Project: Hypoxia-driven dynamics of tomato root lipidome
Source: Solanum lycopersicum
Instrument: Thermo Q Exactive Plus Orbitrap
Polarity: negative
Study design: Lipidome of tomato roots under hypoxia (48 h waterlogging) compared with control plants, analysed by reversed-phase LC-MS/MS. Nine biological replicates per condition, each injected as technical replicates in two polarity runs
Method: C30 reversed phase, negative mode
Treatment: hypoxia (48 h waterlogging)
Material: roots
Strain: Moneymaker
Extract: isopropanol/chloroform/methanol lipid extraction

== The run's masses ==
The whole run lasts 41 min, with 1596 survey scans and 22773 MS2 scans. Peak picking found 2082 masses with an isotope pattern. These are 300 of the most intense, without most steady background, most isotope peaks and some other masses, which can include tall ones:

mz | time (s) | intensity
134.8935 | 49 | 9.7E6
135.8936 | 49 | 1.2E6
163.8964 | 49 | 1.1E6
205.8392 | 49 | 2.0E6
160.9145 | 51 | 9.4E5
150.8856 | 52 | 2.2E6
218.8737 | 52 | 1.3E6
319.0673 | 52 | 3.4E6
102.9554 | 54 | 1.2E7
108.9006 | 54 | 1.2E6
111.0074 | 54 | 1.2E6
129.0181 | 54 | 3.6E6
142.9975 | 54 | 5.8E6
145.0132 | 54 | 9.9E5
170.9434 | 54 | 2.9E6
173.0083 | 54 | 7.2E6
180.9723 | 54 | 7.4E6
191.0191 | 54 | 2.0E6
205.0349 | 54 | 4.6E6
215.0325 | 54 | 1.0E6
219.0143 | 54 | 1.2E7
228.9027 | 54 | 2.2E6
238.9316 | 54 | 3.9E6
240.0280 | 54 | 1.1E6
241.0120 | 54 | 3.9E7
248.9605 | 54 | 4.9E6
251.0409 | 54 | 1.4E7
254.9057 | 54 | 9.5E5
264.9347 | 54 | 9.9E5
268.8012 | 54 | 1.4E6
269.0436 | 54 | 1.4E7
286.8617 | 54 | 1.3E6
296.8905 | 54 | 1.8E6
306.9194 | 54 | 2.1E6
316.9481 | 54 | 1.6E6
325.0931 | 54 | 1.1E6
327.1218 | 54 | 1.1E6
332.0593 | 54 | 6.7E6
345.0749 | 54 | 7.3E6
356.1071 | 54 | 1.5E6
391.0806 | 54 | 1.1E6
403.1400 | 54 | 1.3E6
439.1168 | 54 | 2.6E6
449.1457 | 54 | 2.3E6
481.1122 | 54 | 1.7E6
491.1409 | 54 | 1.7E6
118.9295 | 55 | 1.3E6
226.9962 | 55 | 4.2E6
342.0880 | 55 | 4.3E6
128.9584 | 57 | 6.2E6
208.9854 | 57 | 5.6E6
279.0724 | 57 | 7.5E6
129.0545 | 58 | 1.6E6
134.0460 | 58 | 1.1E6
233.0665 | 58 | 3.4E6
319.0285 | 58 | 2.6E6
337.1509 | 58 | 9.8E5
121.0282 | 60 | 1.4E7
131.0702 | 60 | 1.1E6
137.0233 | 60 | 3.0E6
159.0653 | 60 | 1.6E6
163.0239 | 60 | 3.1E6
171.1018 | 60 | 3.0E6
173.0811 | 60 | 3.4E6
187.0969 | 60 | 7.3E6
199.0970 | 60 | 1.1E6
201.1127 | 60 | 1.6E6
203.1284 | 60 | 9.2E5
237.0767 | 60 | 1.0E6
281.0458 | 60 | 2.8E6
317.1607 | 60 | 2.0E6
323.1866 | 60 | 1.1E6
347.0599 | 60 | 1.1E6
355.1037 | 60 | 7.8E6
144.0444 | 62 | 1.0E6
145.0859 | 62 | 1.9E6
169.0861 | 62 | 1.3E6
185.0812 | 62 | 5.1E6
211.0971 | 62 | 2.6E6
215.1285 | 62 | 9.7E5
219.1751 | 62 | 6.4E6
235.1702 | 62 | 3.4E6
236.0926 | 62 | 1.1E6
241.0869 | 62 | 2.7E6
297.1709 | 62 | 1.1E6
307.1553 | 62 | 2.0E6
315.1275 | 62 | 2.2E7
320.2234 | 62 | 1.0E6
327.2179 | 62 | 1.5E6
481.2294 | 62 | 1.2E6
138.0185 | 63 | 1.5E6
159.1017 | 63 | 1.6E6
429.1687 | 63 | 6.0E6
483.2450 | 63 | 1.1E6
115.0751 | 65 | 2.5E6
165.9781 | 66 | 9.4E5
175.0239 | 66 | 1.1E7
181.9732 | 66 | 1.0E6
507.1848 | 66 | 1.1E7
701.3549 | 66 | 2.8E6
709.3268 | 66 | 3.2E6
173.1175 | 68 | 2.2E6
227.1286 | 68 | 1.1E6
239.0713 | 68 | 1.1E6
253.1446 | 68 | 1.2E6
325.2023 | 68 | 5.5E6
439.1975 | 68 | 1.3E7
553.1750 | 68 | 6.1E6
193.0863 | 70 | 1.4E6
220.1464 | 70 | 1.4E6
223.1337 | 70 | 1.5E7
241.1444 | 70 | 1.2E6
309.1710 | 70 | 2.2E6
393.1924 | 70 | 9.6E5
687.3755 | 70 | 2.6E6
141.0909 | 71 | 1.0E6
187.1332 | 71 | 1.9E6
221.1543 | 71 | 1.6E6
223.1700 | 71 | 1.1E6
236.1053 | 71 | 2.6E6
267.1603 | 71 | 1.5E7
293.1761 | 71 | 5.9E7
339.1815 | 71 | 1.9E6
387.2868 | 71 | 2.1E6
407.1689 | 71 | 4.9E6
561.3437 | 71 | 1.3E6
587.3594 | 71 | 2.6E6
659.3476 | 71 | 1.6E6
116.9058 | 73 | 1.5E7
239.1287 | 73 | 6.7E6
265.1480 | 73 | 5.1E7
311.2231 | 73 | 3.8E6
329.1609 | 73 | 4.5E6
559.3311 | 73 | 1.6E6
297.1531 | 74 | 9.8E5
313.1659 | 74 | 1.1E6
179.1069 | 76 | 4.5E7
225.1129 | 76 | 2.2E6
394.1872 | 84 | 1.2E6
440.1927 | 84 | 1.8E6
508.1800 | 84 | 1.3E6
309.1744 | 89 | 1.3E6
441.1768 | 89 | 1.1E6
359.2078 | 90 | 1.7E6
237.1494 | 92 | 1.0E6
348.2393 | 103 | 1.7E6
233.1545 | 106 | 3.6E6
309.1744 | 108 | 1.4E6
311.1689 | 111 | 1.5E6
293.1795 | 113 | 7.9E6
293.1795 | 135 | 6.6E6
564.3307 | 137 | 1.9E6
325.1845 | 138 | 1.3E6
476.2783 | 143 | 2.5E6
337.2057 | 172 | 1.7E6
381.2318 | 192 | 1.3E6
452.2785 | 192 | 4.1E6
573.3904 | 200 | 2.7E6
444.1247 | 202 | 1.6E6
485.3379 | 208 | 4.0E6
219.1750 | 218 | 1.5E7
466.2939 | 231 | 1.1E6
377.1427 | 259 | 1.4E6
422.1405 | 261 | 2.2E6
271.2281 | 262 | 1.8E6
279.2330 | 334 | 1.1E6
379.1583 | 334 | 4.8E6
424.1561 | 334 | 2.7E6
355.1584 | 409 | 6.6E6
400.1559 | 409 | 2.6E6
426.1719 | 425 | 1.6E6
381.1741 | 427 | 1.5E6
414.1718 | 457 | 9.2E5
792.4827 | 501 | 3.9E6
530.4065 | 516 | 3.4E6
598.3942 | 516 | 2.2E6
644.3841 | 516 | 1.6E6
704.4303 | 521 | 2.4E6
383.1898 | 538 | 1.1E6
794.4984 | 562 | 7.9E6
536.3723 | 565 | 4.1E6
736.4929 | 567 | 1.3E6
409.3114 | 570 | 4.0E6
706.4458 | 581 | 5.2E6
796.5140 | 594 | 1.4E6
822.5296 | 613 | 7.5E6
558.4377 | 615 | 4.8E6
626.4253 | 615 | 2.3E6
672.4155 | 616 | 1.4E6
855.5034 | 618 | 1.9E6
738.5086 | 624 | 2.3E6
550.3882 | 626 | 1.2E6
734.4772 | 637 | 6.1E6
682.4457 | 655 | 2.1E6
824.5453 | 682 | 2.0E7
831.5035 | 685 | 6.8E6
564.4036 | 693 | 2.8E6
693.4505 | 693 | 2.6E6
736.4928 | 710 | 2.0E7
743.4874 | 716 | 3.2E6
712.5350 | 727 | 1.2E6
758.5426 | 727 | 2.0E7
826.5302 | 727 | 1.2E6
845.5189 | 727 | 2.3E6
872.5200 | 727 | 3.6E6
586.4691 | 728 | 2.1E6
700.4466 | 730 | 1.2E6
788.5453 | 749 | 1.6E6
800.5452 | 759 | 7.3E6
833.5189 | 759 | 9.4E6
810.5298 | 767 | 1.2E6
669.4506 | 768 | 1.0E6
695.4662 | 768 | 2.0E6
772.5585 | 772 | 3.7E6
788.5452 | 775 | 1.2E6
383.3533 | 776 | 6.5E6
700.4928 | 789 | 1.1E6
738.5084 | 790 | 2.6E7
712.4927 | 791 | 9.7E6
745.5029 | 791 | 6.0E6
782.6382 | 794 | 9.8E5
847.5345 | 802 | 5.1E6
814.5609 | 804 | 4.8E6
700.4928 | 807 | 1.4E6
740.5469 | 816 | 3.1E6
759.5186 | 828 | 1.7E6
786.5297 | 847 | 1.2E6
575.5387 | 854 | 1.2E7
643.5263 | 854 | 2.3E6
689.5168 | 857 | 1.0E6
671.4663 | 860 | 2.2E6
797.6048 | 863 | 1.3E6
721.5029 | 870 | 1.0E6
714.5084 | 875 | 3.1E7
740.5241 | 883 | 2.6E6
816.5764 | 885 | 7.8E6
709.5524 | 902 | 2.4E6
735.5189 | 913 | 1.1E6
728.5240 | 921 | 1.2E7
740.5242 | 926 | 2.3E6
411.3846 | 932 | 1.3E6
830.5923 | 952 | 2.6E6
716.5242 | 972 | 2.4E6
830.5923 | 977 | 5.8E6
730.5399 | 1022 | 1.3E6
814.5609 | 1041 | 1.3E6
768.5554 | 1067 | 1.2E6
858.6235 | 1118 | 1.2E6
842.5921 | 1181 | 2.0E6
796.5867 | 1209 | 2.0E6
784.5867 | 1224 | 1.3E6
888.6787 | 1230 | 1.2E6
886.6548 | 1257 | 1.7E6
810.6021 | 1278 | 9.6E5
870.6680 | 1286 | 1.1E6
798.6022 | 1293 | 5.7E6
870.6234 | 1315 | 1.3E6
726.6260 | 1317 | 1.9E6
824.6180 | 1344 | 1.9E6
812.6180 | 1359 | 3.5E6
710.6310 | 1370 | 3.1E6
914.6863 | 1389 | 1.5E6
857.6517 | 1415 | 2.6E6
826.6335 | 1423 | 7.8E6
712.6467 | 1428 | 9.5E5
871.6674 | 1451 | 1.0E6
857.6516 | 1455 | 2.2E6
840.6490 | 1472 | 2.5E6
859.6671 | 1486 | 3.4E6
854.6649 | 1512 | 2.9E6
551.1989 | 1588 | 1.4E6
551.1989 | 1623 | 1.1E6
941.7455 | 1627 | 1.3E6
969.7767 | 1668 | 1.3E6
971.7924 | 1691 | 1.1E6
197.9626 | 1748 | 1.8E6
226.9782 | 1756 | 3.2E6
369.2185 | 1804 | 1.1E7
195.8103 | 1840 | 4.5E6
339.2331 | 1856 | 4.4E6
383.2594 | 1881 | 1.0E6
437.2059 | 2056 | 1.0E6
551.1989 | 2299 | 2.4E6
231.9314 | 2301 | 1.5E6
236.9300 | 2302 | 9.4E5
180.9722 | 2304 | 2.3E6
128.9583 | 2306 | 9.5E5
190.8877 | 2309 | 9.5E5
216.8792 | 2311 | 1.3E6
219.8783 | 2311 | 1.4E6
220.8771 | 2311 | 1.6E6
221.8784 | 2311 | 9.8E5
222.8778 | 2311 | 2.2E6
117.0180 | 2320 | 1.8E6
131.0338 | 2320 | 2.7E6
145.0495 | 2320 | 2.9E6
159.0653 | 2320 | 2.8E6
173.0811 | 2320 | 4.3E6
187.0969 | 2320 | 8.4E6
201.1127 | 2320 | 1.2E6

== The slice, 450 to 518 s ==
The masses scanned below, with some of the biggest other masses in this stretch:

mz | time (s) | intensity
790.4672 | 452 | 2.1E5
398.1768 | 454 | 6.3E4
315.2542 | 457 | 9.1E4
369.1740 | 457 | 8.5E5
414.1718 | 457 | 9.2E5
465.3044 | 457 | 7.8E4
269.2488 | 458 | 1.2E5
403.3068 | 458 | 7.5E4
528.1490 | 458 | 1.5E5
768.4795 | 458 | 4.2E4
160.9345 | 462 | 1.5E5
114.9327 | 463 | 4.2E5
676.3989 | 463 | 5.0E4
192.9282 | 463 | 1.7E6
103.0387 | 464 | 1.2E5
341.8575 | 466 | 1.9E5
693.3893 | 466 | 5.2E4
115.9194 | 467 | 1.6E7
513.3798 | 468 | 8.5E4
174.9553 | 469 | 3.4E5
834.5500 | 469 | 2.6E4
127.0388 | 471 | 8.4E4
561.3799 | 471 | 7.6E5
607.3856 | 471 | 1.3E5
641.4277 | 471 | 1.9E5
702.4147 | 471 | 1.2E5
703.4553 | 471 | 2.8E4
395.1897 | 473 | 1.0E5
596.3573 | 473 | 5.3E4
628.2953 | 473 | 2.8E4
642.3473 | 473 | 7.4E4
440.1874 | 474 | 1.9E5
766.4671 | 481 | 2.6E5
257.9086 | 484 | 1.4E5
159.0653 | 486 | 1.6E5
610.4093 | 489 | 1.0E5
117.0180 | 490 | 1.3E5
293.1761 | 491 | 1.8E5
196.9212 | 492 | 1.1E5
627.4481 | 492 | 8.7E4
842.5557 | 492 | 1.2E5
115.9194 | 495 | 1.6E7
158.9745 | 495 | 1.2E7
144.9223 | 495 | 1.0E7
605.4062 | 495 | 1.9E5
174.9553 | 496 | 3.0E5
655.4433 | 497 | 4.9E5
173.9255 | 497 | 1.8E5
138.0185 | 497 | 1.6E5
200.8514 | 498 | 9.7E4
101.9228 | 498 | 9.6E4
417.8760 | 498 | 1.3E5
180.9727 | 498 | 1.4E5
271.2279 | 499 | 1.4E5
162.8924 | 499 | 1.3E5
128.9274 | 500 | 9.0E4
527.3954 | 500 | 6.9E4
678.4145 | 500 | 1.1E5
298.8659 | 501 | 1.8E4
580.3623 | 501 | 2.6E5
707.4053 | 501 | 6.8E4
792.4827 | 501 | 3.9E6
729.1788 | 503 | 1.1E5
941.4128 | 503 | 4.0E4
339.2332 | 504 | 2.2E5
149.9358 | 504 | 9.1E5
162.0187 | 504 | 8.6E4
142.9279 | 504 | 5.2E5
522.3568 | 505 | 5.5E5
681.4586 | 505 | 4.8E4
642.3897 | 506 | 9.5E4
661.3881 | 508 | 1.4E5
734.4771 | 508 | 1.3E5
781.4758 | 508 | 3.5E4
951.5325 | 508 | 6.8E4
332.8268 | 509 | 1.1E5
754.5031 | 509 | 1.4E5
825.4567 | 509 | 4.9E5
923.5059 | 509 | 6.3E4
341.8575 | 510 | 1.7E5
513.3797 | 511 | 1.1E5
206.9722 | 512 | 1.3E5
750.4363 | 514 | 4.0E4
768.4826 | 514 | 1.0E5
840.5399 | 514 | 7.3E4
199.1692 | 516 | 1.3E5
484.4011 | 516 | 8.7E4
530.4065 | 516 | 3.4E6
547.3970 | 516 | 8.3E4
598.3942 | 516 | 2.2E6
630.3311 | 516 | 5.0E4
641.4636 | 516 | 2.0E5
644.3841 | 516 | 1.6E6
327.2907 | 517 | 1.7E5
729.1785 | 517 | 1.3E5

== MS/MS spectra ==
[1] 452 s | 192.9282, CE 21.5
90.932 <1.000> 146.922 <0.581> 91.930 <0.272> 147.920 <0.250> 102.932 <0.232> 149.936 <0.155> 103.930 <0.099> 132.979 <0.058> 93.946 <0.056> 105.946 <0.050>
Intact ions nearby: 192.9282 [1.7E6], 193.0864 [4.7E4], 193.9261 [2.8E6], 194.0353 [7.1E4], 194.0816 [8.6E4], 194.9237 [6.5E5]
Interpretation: Likely inorganic or metal-containing ion. (p = 0.80)

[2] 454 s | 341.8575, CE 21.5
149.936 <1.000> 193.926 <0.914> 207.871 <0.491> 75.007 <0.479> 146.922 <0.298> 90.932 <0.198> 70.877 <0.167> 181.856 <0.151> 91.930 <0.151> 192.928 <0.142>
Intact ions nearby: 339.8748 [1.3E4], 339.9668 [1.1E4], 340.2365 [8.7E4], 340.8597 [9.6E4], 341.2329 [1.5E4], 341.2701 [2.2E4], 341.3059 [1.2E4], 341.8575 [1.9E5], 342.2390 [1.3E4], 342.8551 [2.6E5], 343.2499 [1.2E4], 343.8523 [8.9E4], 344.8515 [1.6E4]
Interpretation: Likely inorganic or metal-containing ion. (p = 0.80)

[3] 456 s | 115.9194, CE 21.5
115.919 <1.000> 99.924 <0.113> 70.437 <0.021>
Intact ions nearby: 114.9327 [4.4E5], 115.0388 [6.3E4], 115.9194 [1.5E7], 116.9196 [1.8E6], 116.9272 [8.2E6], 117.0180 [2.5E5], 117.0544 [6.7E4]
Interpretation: Likely inorganic or metal-containing ion. A better scan would help confirm this. (p = 0.78)

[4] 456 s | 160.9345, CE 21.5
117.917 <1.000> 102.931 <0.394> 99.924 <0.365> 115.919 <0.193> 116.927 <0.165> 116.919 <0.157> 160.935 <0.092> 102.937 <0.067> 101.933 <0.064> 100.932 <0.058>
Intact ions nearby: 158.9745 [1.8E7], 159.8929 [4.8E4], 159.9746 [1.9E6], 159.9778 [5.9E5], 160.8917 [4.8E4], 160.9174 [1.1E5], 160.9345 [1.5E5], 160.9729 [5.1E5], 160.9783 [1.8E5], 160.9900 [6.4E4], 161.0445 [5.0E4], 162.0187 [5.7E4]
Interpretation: Likely inorganic or metal-containing ion. (p = 0.80) The spectrum may be mixed.

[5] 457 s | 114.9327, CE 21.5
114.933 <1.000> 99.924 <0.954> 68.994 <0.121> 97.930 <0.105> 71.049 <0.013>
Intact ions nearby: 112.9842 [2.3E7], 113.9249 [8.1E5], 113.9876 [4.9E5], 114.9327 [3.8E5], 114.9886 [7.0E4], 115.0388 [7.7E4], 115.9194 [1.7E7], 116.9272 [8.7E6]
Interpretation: Likely inorganic or metal-containing ion. A better scan would help confirm this. (p = 0.78)

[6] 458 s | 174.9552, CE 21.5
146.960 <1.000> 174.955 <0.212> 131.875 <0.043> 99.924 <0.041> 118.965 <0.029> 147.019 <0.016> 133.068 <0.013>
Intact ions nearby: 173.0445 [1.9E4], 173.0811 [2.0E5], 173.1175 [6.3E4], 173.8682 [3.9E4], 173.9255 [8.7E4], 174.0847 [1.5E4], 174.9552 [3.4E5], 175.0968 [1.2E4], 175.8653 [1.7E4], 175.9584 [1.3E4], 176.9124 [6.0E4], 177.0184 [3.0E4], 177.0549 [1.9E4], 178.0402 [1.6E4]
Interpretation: Likely inorganic or metal-containing ion. (p = 0.80)

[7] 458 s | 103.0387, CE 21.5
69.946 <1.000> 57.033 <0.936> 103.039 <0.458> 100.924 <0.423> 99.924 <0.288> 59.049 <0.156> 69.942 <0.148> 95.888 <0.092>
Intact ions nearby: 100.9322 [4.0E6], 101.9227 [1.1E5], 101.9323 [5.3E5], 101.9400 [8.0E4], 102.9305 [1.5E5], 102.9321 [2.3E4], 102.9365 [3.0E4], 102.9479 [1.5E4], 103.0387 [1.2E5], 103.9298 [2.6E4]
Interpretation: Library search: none. No formula scored well. Neutral losses: CH2O2 to 57.033. The spectrum may be mixed.

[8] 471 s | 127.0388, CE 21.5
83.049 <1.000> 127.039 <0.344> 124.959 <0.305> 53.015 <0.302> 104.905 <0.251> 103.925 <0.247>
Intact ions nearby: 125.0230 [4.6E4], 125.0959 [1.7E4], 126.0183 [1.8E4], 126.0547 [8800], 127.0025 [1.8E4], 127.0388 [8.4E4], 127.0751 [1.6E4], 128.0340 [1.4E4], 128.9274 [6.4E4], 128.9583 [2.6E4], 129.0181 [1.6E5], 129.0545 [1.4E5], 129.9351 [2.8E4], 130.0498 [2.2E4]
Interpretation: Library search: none. No formula scored well. Neutral losses: CO2 to 83.049.

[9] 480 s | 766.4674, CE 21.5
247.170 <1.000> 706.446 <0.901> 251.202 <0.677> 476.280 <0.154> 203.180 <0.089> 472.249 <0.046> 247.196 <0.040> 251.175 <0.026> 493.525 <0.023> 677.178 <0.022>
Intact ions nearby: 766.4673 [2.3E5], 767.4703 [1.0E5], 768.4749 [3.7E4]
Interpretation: Fragments are those of a phosphatidylcholine. Mass fits PC 16:2_16:4, C40H68NO8P, as [M+HCOO]-. Chain lengths come from the fragments; sn-positions and double-bond positions are open.
Peaks: 706.446 = C39H65NO8P-; 251.202 = C16H27O2-; 247.170 = C16H23O2-; 203.180 = C15H23-

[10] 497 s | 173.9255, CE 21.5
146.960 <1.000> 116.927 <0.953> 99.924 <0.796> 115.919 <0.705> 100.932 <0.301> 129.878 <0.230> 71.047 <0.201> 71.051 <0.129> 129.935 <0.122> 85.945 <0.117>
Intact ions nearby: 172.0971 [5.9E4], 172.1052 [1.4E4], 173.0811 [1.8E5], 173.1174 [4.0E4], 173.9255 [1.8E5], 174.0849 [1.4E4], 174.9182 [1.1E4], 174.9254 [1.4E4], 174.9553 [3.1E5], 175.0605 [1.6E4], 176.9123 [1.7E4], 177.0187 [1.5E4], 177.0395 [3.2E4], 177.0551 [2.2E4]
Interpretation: Likely inorganic or metal-containing ion. (p = 0.80)

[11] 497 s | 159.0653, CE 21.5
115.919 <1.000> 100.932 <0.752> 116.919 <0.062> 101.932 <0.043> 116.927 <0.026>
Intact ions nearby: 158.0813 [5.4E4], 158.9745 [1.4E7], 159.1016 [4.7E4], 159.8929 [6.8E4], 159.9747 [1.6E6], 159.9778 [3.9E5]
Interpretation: Likely inorganic or metal-containing ion. (p = 0.80) The spectrum may be mixed.

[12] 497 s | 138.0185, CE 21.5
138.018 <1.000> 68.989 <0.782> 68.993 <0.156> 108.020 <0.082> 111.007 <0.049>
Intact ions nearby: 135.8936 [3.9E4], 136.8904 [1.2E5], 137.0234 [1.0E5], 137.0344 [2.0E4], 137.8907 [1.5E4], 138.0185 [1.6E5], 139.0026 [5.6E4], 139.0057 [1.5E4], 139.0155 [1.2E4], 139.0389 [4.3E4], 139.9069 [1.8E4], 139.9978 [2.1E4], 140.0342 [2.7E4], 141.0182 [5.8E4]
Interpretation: Likely inorganic or metal-containing ion. A better scan would help confirm this. (p = 0.78)

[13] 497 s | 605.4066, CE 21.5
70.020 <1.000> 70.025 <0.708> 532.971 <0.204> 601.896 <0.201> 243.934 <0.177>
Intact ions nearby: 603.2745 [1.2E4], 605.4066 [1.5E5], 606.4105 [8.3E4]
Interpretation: Tentative composition C35H57O8-. A better scan would help confirm this. Some main peaks are unassigned, so the spectrum may be mixed.

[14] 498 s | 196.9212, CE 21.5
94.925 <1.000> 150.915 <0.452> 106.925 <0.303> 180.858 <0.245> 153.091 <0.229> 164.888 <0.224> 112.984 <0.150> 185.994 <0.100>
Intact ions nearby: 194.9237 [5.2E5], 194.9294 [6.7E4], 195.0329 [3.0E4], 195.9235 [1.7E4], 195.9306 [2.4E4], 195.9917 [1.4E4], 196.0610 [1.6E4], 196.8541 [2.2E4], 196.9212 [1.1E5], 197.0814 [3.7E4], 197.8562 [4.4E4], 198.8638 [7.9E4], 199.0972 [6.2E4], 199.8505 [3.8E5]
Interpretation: Likely inorganic or metal-containing ion. (p = 0.80)

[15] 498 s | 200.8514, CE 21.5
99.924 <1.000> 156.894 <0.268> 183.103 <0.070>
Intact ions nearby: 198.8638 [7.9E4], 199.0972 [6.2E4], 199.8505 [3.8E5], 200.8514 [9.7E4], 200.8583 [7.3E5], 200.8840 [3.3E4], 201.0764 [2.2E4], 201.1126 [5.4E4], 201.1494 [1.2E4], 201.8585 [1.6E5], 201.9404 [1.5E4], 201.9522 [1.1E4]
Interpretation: Likely inorganic or metal-containing ion. (p = 0.80) The spectrum may be mixed.

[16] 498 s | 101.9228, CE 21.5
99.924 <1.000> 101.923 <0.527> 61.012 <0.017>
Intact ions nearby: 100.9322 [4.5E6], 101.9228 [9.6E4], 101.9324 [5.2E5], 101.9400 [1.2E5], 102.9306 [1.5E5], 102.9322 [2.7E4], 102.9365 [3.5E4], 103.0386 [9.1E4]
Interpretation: Likely inorganic or metal-containing ion. A better scan would help confirm this. (p = 0.78) The spectrum may be mixed.

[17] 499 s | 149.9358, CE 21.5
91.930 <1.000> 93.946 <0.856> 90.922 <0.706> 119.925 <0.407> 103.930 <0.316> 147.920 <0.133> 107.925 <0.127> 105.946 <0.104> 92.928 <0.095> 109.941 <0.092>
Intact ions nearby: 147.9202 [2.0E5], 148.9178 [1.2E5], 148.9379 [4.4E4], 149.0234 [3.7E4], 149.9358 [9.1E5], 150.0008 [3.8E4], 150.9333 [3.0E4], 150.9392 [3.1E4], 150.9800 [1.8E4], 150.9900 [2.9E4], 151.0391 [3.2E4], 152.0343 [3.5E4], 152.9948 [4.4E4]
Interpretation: Likely inorganic or metal-containing ion. (p = 0.80)

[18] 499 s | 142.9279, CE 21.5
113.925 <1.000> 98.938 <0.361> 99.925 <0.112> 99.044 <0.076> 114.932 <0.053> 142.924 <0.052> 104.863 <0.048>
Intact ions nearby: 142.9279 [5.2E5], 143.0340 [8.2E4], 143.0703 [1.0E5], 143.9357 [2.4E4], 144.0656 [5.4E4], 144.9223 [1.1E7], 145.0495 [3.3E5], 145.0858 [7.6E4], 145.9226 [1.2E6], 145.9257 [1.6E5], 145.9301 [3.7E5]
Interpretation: Likely inorganic or metal-containing ion. (p = 0.80)

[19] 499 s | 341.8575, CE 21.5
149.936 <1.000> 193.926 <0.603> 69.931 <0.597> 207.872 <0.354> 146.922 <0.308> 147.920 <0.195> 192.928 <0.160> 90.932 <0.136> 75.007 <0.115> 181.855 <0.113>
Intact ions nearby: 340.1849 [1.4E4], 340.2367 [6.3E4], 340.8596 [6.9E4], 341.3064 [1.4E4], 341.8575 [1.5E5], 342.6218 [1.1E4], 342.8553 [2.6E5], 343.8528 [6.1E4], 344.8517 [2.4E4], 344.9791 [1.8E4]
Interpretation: Likely inorganic or metal-containing ion. (p = 0.80)

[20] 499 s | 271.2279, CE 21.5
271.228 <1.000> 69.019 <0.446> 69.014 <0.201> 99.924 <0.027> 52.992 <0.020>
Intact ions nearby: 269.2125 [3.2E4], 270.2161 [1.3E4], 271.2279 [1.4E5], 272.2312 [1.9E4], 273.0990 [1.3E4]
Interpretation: Tentative composition C16H31O3-.

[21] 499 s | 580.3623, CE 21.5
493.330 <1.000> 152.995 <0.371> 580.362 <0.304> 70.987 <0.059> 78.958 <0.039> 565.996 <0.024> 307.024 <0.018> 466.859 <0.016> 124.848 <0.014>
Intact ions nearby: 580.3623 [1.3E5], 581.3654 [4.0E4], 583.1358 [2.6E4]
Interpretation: Likely the lipid PS O-22:0 (C28H56NO9P, [M-H]-). (p = 0.83).
Peaks: 580.362 = C28H55NO9P- precursor; 493.330 = C25H50O7P-; 152.995 = C3H6O5P-

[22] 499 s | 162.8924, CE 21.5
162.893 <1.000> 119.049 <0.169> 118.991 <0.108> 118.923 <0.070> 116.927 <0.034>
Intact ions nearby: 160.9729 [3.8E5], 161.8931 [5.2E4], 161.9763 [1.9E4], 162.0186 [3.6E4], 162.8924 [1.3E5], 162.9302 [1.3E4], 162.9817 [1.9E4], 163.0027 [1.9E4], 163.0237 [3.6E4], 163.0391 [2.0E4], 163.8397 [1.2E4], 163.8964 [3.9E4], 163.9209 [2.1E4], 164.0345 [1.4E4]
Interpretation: Likely inorganic or metal-containing ion. A better scan would help confirm this. (p = 0.78)

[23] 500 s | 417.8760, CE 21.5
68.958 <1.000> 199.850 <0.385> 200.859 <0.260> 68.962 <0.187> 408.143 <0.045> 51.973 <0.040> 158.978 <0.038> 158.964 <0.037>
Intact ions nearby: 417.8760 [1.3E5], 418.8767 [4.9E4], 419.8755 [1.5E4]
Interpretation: Likely inorganic or metal-containing ion. (p = 0.80)

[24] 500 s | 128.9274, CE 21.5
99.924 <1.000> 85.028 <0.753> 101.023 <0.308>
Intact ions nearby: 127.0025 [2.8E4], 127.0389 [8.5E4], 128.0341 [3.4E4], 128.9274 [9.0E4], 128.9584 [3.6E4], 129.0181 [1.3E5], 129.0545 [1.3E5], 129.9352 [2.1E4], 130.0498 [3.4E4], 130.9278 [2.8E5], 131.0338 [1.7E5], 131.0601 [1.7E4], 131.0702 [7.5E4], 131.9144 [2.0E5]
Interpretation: Likely inorganic or metal-containing ion. A better scan would help confirm this. (p = 0.78) The spectrum may be mixed.

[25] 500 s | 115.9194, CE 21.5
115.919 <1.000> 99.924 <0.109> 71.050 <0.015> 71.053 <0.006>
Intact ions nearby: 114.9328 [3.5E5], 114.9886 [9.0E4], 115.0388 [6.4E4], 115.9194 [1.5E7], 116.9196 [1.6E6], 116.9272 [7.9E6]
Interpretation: Likely inorganic or metal-containing ion. A better scan would help confirm this. (p = 0.78)

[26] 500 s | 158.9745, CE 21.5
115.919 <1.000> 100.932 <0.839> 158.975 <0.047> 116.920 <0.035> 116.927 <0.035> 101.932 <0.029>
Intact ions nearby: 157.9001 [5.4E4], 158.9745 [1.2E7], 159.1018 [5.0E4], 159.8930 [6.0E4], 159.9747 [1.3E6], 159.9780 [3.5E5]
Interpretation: Likely inorganic or metal-containing ion. (p = 0.80)

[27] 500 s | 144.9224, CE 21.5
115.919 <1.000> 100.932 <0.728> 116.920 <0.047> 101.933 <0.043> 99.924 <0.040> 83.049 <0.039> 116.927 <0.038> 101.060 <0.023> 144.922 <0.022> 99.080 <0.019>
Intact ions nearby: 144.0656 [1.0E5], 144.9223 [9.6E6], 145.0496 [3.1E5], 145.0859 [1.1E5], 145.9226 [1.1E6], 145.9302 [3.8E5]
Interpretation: Likely inorganic or metal-containing ion. (p = 0.80)

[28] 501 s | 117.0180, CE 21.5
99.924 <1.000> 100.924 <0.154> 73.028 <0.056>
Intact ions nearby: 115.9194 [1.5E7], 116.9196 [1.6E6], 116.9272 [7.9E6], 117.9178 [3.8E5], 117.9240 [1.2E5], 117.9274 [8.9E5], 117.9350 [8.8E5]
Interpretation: Likely inorganic or metal-containing ion. (p = 0.80) The spectrum may be mixed.

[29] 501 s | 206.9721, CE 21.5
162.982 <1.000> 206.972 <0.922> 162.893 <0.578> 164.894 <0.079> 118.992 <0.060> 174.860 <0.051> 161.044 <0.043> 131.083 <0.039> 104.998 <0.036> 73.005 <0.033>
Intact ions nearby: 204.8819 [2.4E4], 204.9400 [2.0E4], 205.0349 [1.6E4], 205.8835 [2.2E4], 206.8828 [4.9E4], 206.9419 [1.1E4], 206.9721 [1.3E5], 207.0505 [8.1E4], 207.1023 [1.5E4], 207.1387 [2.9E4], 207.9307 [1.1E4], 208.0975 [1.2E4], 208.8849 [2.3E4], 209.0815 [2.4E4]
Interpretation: Likely inorganic or metal-containing ion. (p = 0.80) The spectrum may be mixed.

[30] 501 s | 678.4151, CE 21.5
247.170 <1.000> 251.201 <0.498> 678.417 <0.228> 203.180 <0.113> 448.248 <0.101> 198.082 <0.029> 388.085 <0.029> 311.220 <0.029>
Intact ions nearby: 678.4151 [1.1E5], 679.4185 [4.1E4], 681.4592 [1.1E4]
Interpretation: Likely the lipid PE 32:6 (C37H62NO8P, [M-H]-). (p = 0.76).
Peaks: 678.417 = C37H61NO8P- precursor; 448.248 = C21H39NO7P-; 251.201 = C16H27O2-; 247.170 = C16H23O2-; 203.180 = C15H23-

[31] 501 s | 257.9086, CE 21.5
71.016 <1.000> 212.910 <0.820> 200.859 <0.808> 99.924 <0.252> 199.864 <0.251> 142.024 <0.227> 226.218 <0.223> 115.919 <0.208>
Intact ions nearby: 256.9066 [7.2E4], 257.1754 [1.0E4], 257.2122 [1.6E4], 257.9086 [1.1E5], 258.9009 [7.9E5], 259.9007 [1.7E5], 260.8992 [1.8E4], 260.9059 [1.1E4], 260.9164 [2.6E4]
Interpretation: Likely inorganic or metal-containing ion. (p = 0.80)

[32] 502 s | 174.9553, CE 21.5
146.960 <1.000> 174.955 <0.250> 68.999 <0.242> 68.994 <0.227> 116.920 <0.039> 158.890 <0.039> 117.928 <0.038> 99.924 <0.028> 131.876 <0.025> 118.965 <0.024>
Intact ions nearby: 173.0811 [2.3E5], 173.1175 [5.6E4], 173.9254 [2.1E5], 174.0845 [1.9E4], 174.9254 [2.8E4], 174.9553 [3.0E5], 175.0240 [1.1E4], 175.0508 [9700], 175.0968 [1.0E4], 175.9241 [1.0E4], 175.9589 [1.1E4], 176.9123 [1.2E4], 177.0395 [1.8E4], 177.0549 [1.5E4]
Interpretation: Likely inorganic or metal-containing ion. (p = 0.80)

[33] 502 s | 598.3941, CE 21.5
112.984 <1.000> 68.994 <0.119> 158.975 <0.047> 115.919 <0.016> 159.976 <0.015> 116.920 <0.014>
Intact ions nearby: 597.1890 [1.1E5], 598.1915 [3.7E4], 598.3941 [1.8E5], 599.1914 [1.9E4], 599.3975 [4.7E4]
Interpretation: Tentative composition C30H57NNaO9-. This ion alone may not settle the call.

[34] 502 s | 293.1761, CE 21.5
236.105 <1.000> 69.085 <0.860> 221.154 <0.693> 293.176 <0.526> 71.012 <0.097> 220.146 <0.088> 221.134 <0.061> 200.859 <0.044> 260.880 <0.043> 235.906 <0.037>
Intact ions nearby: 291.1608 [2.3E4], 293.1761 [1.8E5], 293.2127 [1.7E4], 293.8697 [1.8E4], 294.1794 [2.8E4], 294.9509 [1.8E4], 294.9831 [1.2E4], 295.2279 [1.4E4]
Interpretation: Likely formula C17H26O4 ([M-H]-, ion C17H25O4-). A better scan would help confirm this. (p = 0.92).
Peaks: 293.176 = C17H25O4- precursor; 236.105 = C13H16O4-•; 221.154 = C14H21O2-; 221.134 = C17H17-

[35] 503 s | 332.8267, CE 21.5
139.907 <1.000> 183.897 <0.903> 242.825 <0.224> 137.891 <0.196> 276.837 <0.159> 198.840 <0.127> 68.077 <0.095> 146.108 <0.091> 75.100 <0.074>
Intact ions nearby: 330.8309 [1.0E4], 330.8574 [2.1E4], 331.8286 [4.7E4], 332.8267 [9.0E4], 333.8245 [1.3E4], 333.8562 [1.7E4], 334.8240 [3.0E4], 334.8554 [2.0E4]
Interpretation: Likely inorganic or metal-containing ion. (p = 0.80)

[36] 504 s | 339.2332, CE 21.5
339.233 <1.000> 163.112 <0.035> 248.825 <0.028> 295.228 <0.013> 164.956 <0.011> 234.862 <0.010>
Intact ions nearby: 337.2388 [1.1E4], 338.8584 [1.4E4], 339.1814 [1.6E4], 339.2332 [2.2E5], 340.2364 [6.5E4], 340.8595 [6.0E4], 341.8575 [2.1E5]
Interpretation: Likely formula C23H32O2 ([M-H]-, ion C23H31O2-).

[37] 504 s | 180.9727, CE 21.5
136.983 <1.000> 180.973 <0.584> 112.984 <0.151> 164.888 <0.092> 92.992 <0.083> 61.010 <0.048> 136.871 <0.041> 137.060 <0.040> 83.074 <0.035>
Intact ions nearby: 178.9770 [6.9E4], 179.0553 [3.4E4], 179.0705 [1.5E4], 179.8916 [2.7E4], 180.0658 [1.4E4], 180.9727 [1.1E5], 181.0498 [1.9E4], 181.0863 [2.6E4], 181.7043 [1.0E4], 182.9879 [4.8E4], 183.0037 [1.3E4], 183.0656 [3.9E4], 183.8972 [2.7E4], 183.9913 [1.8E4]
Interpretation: Likely inorganic or metal-containing ion. (p = 0.80)

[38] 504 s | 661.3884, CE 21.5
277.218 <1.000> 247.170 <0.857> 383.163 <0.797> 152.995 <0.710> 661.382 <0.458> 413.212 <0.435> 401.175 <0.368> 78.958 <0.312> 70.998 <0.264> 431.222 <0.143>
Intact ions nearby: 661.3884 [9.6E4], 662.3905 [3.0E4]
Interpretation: Lipid: PA 16:4_18:3 (C37H59O8P, [M-H]-).
Peaks: 661.382 = C37H58O8P- precursor; 383.163 = C19H28O6P-; 277.218 = C18H29O2-; 247.170 = C16H23O2-; 152.995 = C3H6O5P-

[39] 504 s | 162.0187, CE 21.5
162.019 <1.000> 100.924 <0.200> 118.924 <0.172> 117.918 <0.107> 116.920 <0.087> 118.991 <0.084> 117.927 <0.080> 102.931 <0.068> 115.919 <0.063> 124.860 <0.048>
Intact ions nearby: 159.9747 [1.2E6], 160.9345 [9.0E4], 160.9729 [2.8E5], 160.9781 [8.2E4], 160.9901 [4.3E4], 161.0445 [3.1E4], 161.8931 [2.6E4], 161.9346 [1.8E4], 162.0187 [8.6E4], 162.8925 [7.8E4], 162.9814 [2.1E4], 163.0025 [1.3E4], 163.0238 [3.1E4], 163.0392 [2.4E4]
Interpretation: Likely inorganic or metal-containing ion. (p = 0.80)

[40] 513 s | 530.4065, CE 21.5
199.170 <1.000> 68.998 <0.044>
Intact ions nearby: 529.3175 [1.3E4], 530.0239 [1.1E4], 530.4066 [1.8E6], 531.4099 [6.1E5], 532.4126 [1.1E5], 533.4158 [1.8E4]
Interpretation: The ion is C29H56NO7-. (p = 0.92). Class: Fatty Acyls.
Peaks: 199.170 = C12H23O2-; 68.998 = C3HO2-

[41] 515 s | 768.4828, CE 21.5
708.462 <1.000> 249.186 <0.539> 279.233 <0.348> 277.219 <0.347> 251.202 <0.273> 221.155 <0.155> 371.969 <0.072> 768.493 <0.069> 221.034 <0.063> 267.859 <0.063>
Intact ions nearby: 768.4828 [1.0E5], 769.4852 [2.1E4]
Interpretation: Fragments are those of a phosphatidylcholine. Mass fits PC 32:5, C40H70NO8P, as [M+HCOO]-. Sum composition; the individual chains are not resolved.
Peaks: 708.462 = C39H67NO8P-; 279.233 = C18H31O2-; 251.202 = C16H27O2-; 249.186 = C16H25O2-; 221.155 = C14H21O2-

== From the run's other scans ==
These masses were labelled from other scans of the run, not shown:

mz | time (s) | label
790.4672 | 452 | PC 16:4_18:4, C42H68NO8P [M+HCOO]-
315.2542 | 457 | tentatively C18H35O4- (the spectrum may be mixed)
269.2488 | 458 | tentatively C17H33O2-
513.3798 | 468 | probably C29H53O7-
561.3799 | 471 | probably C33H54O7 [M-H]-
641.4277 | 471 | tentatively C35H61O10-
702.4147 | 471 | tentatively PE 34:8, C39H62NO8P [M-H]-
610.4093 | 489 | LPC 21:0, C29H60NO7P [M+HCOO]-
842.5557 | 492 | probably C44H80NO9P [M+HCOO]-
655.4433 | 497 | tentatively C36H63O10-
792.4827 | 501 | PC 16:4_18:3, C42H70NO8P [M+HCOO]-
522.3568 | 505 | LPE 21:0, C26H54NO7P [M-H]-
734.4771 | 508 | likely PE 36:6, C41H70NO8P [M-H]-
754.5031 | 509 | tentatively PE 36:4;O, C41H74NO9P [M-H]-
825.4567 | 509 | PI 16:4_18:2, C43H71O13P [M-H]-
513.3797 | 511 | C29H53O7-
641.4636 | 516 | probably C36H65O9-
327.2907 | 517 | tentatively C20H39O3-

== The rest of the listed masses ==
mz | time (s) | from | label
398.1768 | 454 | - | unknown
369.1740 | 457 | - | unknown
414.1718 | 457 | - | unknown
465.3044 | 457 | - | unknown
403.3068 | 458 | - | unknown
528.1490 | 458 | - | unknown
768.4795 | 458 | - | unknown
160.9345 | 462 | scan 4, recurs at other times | probably an inorganic or metal-containing ion (perhaps background, or a peak's tail)
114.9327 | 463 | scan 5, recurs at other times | probably an inorganic or metal-containing ion (perhaps background, or a peak's tail)
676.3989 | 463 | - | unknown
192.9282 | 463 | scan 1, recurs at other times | probably an inorganic or metal-containing ion (perhaps background, or a peak's tail)
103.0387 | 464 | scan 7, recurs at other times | unknown (perhaps background, or a peak's tail)
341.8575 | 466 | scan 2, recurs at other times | probably an inorganic or metal-containing ion (perhaps background, or a peak's tail)
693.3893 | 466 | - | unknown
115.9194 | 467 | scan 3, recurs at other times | probably an inorganic or metal-containing ion (perhaps background, or a peak's tail)
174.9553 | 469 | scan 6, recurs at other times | probably an inorganic or metal-containing ion (perhaps background, or a peak's tail)
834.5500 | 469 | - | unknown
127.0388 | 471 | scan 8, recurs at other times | unknown (perhaps background, or a peak's tail)
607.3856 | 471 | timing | probably [M+HCOO]- of the molecule that gives 561.3799 (C33H54O7)
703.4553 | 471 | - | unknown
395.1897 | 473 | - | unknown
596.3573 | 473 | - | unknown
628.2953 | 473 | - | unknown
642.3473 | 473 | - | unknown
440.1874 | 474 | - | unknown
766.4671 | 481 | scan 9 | PC 16:2_16:4, C40H68NO8P [M+HCOO]-
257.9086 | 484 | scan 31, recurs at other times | probably an inorganic or metal-containing ion (perhaps background, or a peak's tail)
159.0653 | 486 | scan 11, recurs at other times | probably an inorganic or metal-containing ion (perhaps background, or a peak's tail)
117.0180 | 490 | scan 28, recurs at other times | probably an inorganic or metal-containing ion (perhaps background, or a peak's tail)
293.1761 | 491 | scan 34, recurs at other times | probably C17H26O4 [M-H]- (perhaps background, or a peak's tail)
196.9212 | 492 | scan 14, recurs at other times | probably an inorganic or metal-containing ion (perhaps background, or a peak's tail)
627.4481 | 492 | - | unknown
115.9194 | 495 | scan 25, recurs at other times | probably an inorganic or metal-containing ion (perhaps background, or a peak's tail)
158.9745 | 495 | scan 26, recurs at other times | probably an inorganic or metal-containing ion (perhaps background, or a peak's tail)
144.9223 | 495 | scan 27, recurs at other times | probably an inorganic or metal-containing ion (perhaps background, or a peak's tail)
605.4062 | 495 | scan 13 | tentatively C35H57O8- (the spectrum may be mixed)
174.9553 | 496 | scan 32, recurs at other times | probably an inorganic or metal-containing ion (perhaps background, or a peak's tail)
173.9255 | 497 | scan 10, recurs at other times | probably an inorganic or metal-containing ion (perhaps background, or a peak's tail)
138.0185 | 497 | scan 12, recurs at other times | probably an inorganic or metal-containing ion (perhaps background, or a peak's tail)
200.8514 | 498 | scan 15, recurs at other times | probably an inorganic or metal-containing ion (perhaps background, or a peak's tail)
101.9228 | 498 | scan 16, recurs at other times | probably an inorganic or metal-containing ion (perhaps background, or a peak's tail)
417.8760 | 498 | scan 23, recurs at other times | probably an inorganic or metal-containing ion (perhaps background, or a peak's tail)
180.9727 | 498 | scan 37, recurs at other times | probably an inorganic or metal-containing ion (perhaps background, or a peak's tail)
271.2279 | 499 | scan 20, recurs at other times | tentatively C16H31O3- (perhaps background, or a peak's tail)
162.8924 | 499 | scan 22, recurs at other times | probably an inorganic or metal-containing ion (perhaps background, or a peak's tail)
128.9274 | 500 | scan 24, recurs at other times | probably an inorganic or metal-containing ion (perhaps background, or a peak's tail)
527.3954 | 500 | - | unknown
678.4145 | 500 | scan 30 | likely PE 32:6, C37H62NO8P [M-H]-
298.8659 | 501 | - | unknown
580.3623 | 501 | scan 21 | likely PS O-22:0, C28H56NO9P [M-H]-
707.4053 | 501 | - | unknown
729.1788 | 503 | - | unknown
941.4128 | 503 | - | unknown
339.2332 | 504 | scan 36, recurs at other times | probably C23H32O2 [M-H]- (perhaps background, or a peak's tail)
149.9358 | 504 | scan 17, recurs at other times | probably an inorganic or metal-containing ion (perhaps background, or a peak's tail)
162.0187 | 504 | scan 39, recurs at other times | probably an inorganic or metal-containing ion (perhaps background, or a peak's tail)
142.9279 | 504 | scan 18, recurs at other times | probably an inorganic or metal-containing ion (perhaps background, or a peak's tail)
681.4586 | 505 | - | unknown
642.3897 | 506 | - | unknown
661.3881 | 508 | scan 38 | PA 16:4_18:3, C37H59O8P [M-H]-
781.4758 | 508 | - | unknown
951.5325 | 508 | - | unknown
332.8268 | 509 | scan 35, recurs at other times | probably an inorganic or metal-containing ion (perhaps background, or a peak's tail)
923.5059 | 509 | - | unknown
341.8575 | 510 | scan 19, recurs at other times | probably an inorganic or metal-containing ion (perhaps background, or a peak's tail)
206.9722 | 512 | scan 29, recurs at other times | probably an inorganic or metal-containing ion (perhaps background, or a peak's tail)
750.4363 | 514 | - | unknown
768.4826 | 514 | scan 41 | PC 32:5, C40H70NO8P [M+HCOO]-
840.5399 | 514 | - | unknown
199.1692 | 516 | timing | probably an in-source fragment of the molecule that gives 530.4065 (C28H55NO5)
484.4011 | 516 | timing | probably [M-H]- of the molecule that gives 530.4065 (C28H55NO5)
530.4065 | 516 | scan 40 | C29H56NO7-, which with 484.4011, 547.3970, 598.3942 and 199.1692 fits [M+HCOO]- of C28H55NO5
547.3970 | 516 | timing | probably [M+NO3]- of the molecule that gives 530.4065 (C28H55NO5)
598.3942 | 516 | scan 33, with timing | probably [M+HCOO+HCOONa]- of the molecule that gives 530.4065 (C28H55NO5)
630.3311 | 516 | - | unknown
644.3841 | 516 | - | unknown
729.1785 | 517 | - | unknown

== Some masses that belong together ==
- At 471 s, 2 masses probably come from one molecule, C33H54O7: 561.3799 [M-H]- and 607.3856 [M+HCOO]-.
- At 516 s, 5 masses probably come from one molecule, C28H55NO5: 530.4065 [M+HCOO]-, 484.4011 [M-H]-, 547.3970 [M+NO3]-, 598.3942 [M+HCOO+HCOONa]- and 199.1692 fragment.